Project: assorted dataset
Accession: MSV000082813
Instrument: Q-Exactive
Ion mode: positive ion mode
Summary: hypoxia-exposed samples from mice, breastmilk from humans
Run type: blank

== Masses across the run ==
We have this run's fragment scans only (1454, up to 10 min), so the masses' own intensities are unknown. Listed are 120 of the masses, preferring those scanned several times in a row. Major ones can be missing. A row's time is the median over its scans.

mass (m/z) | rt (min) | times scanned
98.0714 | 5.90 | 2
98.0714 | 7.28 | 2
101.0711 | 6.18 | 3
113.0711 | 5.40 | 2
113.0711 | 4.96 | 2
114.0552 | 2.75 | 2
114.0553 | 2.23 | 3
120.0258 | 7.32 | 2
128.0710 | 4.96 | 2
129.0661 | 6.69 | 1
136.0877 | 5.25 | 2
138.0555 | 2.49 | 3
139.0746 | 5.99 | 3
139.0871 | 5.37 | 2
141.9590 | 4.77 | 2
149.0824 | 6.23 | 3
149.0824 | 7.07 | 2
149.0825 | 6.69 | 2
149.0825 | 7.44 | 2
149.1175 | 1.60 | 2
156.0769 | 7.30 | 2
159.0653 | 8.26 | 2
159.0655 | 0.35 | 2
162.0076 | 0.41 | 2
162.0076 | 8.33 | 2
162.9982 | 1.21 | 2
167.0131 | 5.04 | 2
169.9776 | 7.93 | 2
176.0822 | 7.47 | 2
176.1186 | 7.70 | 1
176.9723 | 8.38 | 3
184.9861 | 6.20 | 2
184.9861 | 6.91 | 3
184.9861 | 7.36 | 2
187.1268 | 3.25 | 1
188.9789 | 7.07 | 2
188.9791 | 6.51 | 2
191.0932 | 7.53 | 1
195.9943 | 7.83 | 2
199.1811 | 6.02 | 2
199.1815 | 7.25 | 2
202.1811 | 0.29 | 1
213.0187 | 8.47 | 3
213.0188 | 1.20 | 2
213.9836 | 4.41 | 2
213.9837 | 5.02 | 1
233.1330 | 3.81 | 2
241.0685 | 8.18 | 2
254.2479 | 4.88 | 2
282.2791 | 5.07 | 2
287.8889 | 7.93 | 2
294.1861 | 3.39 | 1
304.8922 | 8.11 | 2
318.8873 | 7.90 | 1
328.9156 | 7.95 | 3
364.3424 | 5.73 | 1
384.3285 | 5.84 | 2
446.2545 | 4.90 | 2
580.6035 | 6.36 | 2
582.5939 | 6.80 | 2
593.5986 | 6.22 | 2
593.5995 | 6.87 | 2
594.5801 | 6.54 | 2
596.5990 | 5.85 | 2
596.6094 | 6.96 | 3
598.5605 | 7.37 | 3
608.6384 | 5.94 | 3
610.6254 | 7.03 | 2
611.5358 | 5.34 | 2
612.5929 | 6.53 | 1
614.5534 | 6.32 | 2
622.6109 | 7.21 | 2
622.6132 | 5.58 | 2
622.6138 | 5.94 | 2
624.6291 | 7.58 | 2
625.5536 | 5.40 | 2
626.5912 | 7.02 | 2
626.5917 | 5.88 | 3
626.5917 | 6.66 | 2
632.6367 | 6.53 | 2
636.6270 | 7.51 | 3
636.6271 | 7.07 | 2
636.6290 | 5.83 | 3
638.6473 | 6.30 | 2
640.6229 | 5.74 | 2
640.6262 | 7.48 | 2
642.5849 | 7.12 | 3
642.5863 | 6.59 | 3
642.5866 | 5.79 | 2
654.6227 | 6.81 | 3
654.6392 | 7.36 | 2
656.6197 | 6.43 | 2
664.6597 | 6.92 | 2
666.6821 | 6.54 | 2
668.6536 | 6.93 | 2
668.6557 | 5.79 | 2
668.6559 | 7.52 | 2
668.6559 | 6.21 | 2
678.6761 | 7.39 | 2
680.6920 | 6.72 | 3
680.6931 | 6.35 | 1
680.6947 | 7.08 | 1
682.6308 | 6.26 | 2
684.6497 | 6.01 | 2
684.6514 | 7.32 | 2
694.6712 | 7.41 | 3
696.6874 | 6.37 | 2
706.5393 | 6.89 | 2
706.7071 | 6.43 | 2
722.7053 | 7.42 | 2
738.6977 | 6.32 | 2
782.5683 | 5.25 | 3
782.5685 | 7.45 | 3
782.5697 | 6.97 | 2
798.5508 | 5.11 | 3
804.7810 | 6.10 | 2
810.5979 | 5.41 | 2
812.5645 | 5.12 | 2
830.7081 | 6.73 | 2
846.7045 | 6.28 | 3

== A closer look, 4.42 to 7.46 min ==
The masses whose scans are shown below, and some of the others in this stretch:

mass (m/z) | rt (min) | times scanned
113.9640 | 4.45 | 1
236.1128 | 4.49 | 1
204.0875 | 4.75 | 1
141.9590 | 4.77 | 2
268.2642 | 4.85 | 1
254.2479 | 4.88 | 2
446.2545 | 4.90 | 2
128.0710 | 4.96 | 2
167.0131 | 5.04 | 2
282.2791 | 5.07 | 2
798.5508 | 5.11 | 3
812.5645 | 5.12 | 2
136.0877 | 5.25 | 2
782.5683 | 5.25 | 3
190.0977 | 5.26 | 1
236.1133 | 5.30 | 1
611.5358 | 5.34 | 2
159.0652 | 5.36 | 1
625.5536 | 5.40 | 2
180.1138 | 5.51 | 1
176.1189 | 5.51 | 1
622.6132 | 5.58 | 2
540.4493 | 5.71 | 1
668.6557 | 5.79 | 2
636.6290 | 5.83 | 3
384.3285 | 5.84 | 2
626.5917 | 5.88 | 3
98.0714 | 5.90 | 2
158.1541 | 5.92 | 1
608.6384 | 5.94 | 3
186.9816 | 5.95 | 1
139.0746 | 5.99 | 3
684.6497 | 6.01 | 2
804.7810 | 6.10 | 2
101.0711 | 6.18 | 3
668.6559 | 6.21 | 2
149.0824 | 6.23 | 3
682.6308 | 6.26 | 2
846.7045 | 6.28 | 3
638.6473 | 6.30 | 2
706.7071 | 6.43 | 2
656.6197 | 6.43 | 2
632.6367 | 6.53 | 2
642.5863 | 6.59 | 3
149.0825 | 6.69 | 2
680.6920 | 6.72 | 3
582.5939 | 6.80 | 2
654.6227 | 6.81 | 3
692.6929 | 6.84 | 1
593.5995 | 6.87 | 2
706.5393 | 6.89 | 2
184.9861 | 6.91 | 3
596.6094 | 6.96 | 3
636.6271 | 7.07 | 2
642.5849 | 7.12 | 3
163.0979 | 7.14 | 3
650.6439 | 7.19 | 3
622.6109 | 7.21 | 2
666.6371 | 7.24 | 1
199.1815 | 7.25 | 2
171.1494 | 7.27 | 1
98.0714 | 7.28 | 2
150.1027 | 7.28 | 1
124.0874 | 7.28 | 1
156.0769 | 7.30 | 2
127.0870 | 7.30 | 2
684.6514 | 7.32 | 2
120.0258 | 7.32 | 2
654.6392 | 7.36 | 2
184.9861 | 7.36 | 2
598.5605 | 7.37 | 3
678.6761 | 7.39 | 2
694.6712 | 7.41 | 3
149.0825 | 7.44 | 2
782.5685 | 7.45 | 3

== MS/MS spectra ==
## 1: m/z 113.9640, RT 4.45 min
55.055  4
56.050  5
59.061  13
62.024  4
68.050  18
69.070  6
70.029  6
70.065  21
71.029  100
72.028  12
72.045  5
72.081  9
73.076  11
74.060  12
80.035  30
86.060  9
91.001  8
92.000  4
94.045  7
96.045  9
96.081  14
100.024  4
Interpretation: No formula scored well. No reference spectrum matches.

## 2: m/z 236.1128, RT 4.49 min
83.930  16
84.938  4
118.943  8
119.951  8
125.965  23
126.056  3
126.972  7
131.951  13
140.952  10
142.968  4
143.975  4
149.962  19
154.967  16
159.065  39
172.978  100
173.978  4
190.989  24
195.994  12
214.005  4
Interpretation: Ion formula C9H18NO6+; adduct and structure open. Some main peaks are unassigned, so the spectrum may be mixed.

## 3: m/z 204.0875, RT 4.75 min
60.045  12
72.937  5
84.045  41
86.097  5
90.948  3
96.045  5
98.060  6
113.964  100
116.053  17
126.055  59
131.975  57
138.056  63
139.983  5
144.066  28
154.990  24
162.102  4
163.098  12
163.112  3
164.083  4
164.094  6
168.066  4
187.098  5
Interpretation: Ion formula C8H14NO5+; adduct and structure open.

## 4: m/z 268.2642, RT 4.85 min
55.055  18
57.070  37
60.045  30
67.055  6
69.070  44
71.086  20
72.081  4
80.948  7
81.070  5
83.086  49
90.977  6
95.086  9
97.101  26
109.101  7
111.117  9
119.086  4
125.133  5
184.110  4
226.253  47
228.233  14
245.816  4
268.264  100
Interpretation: Likely formula C17H33NO ([M+H]+, ion C17H34NO+). (p = 0.76).
Structure candidates for C17H33NO [M+H]+, most likely first: N-[(E)-pentadec-2-enyl]acetamide, CCCCCCCCCCCCC=CCNC(C)=O (0.26) | something else (0.74)
Annotated peaks: 55.055 = C4H7+ | 57.070 = C4H9+ | 60.045 = C2H6NO+ | 67.055 = C5H7+ | 69.070 = C5H9+ | 71.086 = C5H11+ | 72.081 = C4H10N+ | 81.070 = C6H9+ | 83.086 = C6H11+ | 95.086 = C7H11+ | 97.101 = C7H13+ | 109.101 = C8H13+ | 111.117 = C8H15+ | 119.086 = C9H11+ | 125.133 = C9H17+ | 226.253 = C15H32N+ (loss of C2H2O) | 228.233 = C14H30NO+ (loss of C3H4) | 268.264 = precursor

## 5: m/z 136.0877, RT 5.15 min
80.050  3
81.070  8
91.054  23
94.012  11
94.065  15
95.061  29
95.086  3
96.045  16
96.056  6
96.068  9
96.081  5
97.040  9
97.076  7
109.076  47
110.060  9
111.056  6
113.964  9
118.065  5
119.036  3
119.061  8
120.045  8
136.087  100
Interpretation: Ion formula probably C7H10N3+. (p = 0.77).
Annotated peaks: 80.050 = C5H6N+ (loss of C2H4N2) | 81.070 = C6H9+ (loss of CHN3) | 94.065 = C6H8N+ (loss of CH2N2) | 95.061 = C5H7N2+ (loss of C2H3N) | 96.056 = C4H6N3+ (loss of C3H4) | 96.081 = C6H10N+ (loss of CN2) | 97.076 = C5H9N2+ (loss of C2HN) | 109.076 = C6H9N2+ (loss of HCN) | 119.061 = C7H7N2+ (loss of NH3) | 136.087 = precursor

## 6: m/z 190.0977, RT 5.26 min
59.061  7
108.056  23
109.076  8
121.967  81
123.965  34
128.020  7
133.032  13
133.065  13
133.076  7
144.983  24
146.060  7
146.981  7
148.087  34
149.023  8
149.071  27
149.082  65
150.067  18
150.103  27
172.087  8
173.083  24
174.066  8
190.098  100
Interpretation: Ion formula probably C10H12N3O+. This spectrum alone may not be enough to confirm it.

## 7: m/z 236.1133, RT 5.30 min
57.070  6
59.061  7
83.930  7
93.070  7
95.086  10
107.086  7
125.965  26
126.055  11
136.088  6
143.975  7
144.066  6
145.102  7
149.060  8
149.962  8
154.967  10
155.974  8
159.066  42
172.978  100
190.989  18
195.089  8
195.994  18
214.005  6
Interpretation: Ion formula C9H18NO6+; adduct and structure open. A better scan would help confirm this. Some main peaks are unassigned, so the spectrum may be mixed.

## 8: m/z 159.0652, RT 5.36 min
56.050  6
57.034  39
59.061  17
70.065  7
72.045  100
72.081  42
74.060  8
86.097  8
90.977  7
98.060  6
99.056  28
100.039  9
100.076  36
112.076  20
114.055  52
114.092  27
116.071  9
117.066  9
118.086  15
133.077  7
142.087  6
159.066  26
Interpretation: Ion formula probably C7H11O4+.

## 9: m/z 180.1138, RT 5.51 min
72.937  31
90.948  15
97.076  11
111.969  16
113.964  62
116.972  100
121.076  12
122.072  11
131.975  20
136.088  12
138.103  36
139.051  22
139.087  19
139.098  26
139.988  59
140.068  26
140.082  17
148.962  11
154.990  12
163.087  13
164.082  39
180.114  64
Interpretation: Ion formula probably C9H14N3O+. Another ion of the same compound would help confirm this. Some main peaks are unassigned, so the spectrum may be mixed.

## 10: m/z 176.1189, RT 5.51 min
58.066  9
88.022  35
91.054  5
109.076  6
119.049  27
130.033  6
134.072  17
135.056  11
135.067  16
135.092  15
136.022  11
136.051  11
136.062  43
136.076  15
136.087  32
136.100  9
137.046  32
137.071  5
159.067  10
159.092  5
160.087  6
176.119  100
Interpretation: Ion formula probably C10H14N3+. This spectrum alone may not be enough to confirm it.

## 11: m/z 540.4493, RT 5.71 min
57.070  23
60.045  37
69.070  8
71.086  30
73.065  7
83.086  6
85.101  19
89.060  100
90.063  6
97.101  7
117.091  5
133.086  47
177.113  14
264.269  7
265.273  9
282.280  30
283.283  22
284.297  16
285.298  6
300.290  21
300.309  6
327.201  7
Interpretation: Ion formula probably C28H62NO8+. (p = 0.75).
Annotated peaks: 57.070 = C4H9+ | 69.070 = C5H9+ | 71.086 = C5H11+ | 73.065 = C4H9O+ | 83.086 = C6H11+ | 85.101 = C6H13+ | 97.101 = C7H13+ | 117.091 = C6H13O2+ | 264.269 = C18H34N+ | 282.280 = C18H36NO+ | 327.201 = C14H31O8+

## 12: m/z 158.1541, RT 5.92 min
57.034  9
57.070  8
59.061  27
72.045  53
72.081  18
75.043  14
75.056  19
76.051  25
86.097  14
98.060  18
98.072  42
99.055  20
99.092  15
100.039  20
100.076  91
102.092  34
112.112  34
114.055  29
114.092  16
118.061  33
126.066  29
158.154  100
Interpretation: Ion formula C9H20NO+; adduct and structure open. Possibly formed in the source.

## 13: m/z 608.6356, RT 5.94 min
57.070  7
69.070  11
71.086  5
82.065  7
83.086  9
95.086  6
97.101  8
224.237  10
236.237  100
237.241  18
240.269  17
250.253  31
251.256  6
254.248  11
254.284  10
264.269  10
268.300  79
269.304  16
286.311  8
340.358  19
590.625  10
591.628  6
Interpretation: Likely formula C40H81NO2 ([M+H]+, ion C40H82NO2+). A better scan would help confirm this. (p = 0.75).
Structure candidates for C40H81NO2 [M+H]+, most likely first: N-[(2S,3R)-3-hydroxyoctadecan-2-yl]docosanamide, CCCCCCCCCCCCCCCCCCCCCC(=O)NC(C)C(O)CCCCCCCCCCCCCCC (0.28) | something else (0.72)
Annotated peaks: 57.070 = C4H9+ | 69.070 = C5H9+ | 71.086 = C5H11+ | 82.065 = C5H8N+ | 83.086 = C6H11+ | 95.086 = C7H11+ | 97.101 = C7H13+ | 224.237 = C15H30N+ | 236.237 = C16H30N+ | 240.269 = C16H34N+ | 250.253 = C17H32N+ | 254.248 = C16H32NO+ | 254.284 = C17H36N+ | 264.269 = C18H34N+ | 268.300 = C18H38N+ | 286.311 = C18H40NO+ | 340.358 = C22H46NO+ | 590.625 = C40H80NO+ (loss of H2O)

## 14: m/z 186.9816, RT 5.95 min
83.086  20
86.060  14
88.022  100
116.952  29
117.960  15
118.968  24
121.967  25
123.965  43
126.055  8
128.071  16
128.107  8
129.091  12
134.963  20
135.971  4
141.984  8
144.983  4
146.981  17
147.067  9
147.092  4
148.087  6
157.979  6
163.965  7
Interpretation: Likely inorganic or metal-containing ion. A better scan would help confirm this. (p = 0.78)

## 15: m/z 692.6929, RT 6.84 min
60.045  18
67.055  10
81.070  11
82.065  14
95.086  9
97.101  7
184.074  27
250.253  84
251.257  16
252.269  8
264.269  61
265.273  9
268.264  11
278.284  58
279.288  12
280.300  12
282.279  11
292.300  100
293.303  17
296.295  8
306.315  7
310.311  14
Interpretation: Lipid: Cer 45:1;O2 (C45H89NO3, [M+H]+). Sum composition; the individual chains are not resolved.
Annotated peaks: 60.045 = C2H6NO+ | 67.055 = C5H7+ | 81.070 = C6H9+ | 82.065 = C5H8N+ | 95.086 = C7H11+ | 97.101 = C7H13+ | 250.253 = C17H32N+ | 252.269 = C17H34N+ | 264.269 = C18H34N+ | 268.264 = C17H34NO+ | 278.284 = C19H36N+ | 280.300 = C19H38N+ | 282.279 = C18H36NO+ | 292.300 = C20H38N+ | 296.295 = C19H38NO+ | 306.315 = C21H40N+ | 310.311 = C20H40NO+

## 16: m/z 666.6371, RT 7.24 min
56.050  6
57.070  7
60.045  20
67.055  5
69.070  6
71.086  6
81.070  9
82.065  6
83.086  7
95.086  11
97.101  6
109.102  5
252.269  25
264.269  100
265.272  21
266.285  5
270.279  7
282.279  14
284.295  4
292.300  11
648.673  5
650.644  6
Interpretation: Likely the lipid Cer 42:1;O3 (C42H83NO4, [M+H]+). (p = 0.84).
Annotated peaks: 56.050 = C3H6N+ | 57.070 = C4H9+ | 60.045 = C2H6NO+ | 67.055 = C5H7+ | 69.070 = C5H9+ | 71.086 = C5H11+ | 81.070 = C6H9+ | 82.065 = C5H8N+ | 83.086 = C6H11+ | 95.086 = C7H11+ | 97.101 = C7H13+ | 109.102 = C8H13+ | 252.269 = C17H34N+ | 264.269 = C18H34N+ | 266.285 = C18H36N+ | 270.279 = C17H36NO+ | 282.279 = C18H36NO+ | 284.295 = C18H38NO+ | 292.300 = C20H38N+

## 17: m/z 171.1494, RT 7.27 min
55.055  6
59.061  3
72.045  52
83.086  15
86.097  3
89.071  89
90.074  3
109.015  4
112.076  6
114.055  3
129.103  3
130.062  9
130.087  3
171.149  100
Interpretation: Likely formula C9H18N2O ([M+H]+, ion C9H19N2O+). (p = 0.88).
Structure candidates for C9H18N2O [M+H]+, most likely first: 3-Cyclohexyl-1,1-dimethylurea, CN(C)C(=O)NC1CCCCC1 (0.27) | something else (0.73)
Annotated peaks: 55.055 = C4H7+ | 72.045 = C3H6NO+ (loss of C6H13N) | 83.086 = C6H11+ (loss of C3H8N2O) | 89.071 = C3H9N2O+ (loss of C6H10) | 112.076 = C6H10NO+ (loss of C3H9N) | 171.149 = precursor

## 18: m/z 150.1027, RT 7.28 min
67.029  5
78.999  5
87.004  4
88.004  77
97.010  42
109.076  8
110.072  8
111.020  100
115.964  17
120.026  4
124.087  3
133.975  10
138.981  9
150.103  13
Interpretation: Ion formula probably C8H12N3+. This spectrum alone may not be enough to confirm it. Some main peaks are unassigned, so the spectrum may be mixed.

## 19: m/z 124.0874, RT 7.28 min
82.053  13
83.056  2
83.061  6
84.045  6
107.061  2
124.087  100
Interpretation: Ion formula C6H10N3+; adduct and structure open. (p = 0.99).
Annotated peaks: 83.061 = C4H7N2+ (loss of C2H3N) | 107.061 = C6H7N2+ (loss of NH3) | 124.087 = precursor

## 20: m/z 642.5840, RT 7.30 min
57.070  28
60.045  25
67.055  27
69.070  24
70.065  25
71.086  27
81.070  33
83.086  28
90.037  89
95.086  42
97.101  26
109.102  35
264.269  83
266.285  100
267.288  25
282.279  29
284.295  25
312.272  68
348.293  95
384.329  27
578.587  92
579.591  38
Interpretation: Likely formula C39H79NO3S ([M+H]+, ion C39H80NO3S+). (p = 0.82).
Annotated peaks: 57.070 = C4H9+ | 60.045 = C2H6NO+ | 67.055 = C5H7+ | 69.070 = C5H9+ | 70.065 = C4H8N+ | 71.086 = C5H11+ | 81.070 = C6H9+ | 83.086 = C6H11+ | 90.037 = C3H8NS+ | 95.086 = C7H11+ | 97.101 = C7H13+ | 109.102 = C8H13+ | 264.269 = C18H34N+ | 266.285 = C18H36N+ | 282.279 = C18H36NO+ | 284.295 = C18H38NO+ | 312.272 = C19H38NS+ | 348.293 = C19H42NO2S+ | 384.329 = C23H46NOS+ | 578.587 = C38H76NO2+ (loss of CH4OS)

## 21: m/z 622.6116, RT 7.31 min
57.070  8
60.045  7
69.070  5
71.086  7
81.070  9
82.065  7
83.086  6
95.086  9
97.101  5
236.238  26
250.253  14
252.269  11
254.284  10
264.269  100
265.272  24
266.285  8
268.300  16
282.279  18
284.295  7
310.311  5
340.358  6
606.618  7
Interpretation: The fragments point to ceramide: Cer 18:1;O2/22:0, C40H79NO3, [M+H]+. Double-bond positions are not determined.
Annotated peaks: 57.070 = C4H9+ | 60.045 = C2H6NO+ | 69.070 = C5H9+ | 71.086 = C5H11+ | 81.070 = C6H9+ | 82.065 = C5H8N+ | 83.086 = C6H11+ | 95.086 = C7H11+ | 97.101 = C7H13+ | 236.238 = C16H30N+ | 250.253 = C17H32N+ | 252.269 = C17H34N+ | 254.284 = C17H36N+ | 264.269 = C18H34N+ | 266.285 = C18H36N+ | 268.300 = C18H38N+ | 282.279 = C18H36NO+ | 284.295 = C18H38NO+ | 310.311 = C20H40NO+ | 340.358 = C22H46NO+

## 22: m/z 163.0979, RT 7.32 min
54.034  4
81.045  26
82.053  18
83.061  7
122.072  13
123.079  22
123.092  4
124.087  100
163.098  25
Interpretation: Ion formula C8H11N4+; adduct and structure open. (p = 0.94).
Annotated peaks: 81.045 = C4H5N2+ (loss of C4H6N2) | 83.061 = C4H7N2+ (loss of C4H4N2) | 122.072 = C6H8N3+ (loss of C2H3N) | 123.079 = C6H9N3+• | 123.092 = C7H11N2+ (loss of CN2) | 124.087 = C6H10N3+ (loss of C2HN) | 163.098 = precursor

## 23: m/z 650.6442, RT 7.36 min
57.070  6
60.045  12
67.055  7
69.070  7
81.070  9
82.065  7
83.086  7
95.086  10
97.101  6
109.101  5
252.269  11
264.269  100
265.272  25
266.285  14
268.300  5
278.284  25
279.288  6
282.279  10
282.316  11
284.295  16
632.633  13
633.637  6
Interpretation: [M+H]+ of Cer 18:1;O2/24:0, C42H83NO3 (rule-based lipid annotation).
Annotated peaks: 57.070 = C4H9+ | 60.045 = C2H6NO+ | 67.055 = C5H7+ | 69.070 = C5H9+ | 81.070 = C6H9+ | 82.065 = C5H8N+ | 83.086 = C6H11+ | 95.086 = C7H11+ | 97.101 = C7H13+ | 109.101 = C8H13+ | 252.269 = C17H34N+ | 264.269 = C18H34N+ | 266.285 = C18H36N+ | 268.300 = C18H38N+ | 278.284 = C19H36N+ | 282.279 = C18H36NO+ | 282.316 = C19H40N+ | 284.295 = C18H38NO+ | 632.633 = C42H82NO2+ (loss of H2O)

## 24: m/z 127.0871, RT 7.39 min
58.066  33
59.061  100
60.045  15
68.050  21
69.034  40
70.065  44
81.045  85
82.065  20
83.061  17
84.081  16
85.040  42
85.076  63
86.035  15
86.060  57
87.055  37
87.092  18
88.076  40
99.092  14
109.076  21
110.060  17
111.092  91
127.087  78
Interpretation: Ion formula C6H11N2O+; adduct and structure open. (p = 0.97).
Annotated peaks: 58.066 = C3H8N+ (loss of C3H3NO) | 59.061 = C2H7N2+ (loss of C4H4O) | 60.045 = C2H6NO+ (loss of C4H5N) | 68.050 = C4H6N+ (loss of C2H5NO) | 69.034 = C4H5O+ (loss of C2H6N2) | 70.065 = C4H8N+ (loss of C2H3NO) | 81.045 = C4H5N2+ (loss of C2H6O) | 82.065 = C5H8N+ (loss of CH3NO) | 83.061 = C4H7N2+ (loss of C2H4O) | 84.081 = C5H10N+ (loss of HNCO) | 85.040 = C3H5N2O+ (loss of C3H6) | 85.076 = C4H9N2+ (loss of C2H2O) | 86.060 = C4H8NO+ (loss of C2H3N) | 87.055 = C3H7N2O+ (loss of C3H4) | 88.076 = C4H10NO+ (loss of C2HN) | 99.092 = C5H11N2+ (loss of CO) | 109.076 = C6H9N2+ (loss of H2O) | 110.060 = C6H8NO+ (loss of NH3) | 127.087 = precursor

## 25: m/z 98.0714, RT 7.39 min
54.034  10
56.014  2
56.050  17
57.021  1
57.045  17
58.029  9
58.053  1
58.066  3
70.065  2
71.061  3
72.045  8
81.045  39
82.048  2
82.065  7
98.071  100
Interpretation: Ion formula C4H8N3+; adduct and structure open. (p = 1.00).
Annotated peaks: 54.034 = C3H4N+ (loss of CH4N2) | 56.050 = C3H6N+ (loss of CH2N2) | 57.045 = C2H5N2+ (loss of C2H3N) | 58.066 = C3H8N+ (loss of CN2) | 71.061 = C3H7N2+ (loss of HCN) | 81.045 = C4H5N2+ (loss of NH3) | 98.071 = precursor

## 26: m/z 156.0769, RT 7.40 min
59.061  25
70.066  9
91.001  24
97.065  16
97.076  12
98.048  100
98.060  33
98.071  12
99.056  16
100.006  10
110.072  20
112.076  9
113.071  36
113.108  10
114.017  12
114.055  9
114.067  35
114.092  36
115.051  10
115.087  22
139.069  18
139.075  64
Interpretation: Ion formula C6H10N3O2+; adduct and structure open. (p = 0.99).
Annotated peaks: 59.061 = C2H7N2+ (loss of C4H3NO2) | 70.066 = C4H8N+ (loss of C2H2N2O2) | 97.076 = C5H9N2+ (loss of CHNO2) | 98.060 = C5H8NO+ (loss of CH2N2O) | 98.071 = C4H8N3+ (loss of C2H2O2) | 99.056 = C4H7N2O+ (loss of C2H3NO) | 110.072 = C5H8N3+ (loss of CH2O2) | 113.071 = C5H9N2O+ (loss of HNCO) | 114.055 = C5H8NO2+ (loss of CH2N2) | 114.067 = C4H8N3O+ (loss of C2H2O) | 115.051 = C4H7N2O2+ (loss of C2H3N) | 139.075 = C6H9N3O+•

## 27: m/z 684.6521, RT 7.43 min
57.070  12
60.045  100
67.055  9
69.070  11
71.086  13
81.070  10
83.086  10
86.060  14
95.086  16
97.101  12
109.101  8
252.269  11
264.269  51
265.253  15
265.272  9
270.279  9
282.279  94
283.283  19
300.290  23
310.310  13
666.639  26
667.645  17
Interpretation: Ion formula C42H86NO5+; adduct and structure open. (p = 1.00). Class: Sphingolipids.
Annotated peaks: 57.070 = C4H9+ | 60.045 = C2H6NO+ | 67.055 = C5H7+ | 69.070 = C5H9+ | 71.086 = C5H11+ | 81.070 = C6H9+ | 83.086 = C6H11+ | 86.060 = C4H8NO+ | 95.086 = C7H11+ | 97.101 = C7H13+ | 109.101 = C8H13+ | 252.269 = C17H34N+ | 264.269 = C18H34N+ | 265.253 = C18H33O+ | 270.279 = C17H36NO+ | 282.279 = C18H36NO+ | 300.290 = C18H38NO2+ | 310.310 = C20H40NO+ | 666.639 = C42H84NO4+ (loss of H2O)

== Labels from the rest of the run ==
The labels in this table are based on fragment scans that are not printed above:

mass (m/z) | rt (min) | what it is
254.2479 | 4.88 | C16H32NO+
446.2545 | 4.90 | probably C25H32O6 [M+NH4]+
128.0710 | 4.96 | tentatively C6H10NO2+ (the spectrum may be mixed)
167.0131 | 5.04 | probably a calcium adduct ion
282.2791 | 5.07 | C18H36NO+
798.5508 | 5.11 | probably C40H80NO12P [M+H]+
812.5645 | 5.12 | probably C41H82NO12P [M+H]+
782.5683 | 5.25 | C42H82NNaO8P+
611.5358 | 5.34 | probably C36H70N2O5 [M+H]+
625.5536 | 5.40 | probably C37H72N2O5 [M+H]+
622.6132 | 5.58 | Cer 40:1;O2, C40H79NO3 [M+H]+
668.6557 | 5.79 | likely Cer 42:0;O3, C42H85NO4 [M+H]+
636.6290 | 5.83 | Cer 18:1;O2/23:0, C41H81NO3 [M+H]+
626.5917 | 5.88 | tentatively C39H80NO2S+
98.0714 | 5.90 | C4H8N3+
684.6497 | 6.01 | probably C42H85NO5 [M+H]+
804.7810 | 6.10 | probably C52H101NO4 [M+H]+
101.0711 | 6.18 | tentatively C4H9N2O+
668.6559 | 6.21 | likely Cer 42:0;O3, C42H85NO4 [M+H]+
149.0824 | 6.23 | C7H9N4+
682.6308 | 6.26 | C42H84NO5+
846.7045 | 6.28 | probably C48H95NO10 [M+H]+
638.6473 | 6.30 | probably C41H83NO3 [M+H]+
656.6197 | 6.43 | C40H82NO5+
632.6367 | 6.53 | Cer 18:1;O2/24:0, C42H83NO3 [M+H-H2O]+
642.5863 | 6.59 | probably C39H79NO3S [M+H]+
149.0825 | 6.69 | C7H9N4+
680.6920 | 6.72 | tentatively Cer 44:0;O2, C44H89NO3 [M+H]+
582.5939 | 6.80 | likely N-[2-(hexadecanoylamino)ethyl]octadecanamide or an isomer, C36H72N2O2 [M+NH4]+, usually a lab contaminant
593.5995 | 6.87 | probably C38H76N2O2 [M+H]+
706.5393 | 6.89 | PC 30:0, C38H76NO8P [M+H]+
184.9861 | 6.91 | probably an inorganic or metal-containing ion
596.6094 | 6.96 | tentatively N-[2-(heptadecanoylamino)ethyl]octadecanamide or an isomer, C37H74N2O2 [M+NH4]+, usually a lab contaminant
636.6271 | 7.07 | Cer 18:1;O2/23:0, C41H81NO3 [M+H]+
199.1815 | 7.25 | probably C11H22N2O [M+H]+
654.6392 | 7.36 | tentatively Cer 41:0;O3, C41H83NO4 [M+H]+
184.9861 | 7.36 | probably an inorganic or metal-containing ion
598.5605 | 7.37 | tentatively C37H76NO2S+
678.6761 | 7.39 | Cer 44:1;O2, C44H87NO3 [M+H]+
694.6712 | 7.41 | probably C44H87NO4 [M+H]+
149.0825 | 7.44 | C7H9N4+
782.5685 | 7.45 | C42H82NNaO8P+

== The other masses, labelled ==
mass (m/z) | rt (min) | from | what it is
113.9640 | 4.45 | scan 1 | no label
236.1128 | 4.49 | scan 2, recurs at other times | probably C9H18NO6+ (the spectrum may be mixed) (perhaps background, or a peak's tail)
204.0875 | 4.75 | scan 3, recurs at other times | probably C8H14NO5+ (perhaps background, or a peak's tail)
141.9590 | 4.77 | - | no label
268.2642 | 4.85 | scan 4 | probably C17H33NO [M+H]+
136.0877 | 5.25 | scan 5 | tentatively C7H10N3+
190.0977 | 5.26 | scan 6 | tentatively C10H12N3O+
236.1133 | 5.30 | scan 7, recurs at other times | probably C9H18NO6+ (the spectrum may be mixed) (perhaps background, or a peak's tail)
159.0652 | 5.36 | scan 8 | tentatively C7H11O4+
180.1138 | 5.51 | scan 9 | tentatively C9H14N3O+ (the spectrum may be mixed)
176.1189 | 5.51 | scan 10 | tentatively C10H14N3+
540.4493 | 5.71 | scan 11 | tentatively C28H62NO8+, in a PEG-type series, so probably a contaminant
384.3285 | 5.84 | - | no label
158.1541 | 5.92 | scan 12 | probably C9H20NO+
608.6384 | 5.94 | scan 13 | probably C40H81NO2 [M+H]+
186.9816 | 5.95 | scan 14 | probably an inorganic or metal-containing ion
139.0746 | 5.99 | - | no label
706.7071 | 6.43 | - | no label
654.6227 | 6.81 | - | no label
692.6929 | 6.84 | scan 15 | Cer 45:1;O2, C45H89NO3 [M+H]+
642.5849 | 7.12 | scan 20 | probably C39H79NO3S [M+H]+
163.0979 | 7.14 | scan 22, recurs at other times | C8H11N4+ (perhaps background, or a peak's tail)
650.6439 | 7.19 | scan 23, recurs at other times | Cer 18:1;O2/24:0, C42H83NO3 [M+H]+ (perhaps background, or a peak's tail)
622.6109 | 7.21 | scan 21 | Cer 18:1;O2/22:0, C40H79NO3 [M+H]+
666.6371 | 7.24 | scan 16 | likely Cer 42:1;O3, C42H83NO4 [M+H]+
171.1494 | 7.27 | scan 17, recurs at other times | probably C9H18N2O [M+H]+ (perhaps background, or a peak's tail)
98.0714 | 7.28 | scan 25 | C4H8N3+
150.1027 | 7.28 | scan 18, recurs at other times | tentatively C8H12N3+ (the spectrum may be mixed) (perhaps background, or a peak's tail)
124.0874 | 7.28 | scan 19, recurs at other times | C6H10N3+ (perhaps background, or a peak's tail)
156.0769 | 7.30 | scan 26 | C6H10N3O2+
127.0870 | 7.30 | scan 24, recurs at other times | C6H11N2O+ (perhaps background, or a peak's tail)
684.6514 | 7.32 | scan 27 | C42H86NO5+
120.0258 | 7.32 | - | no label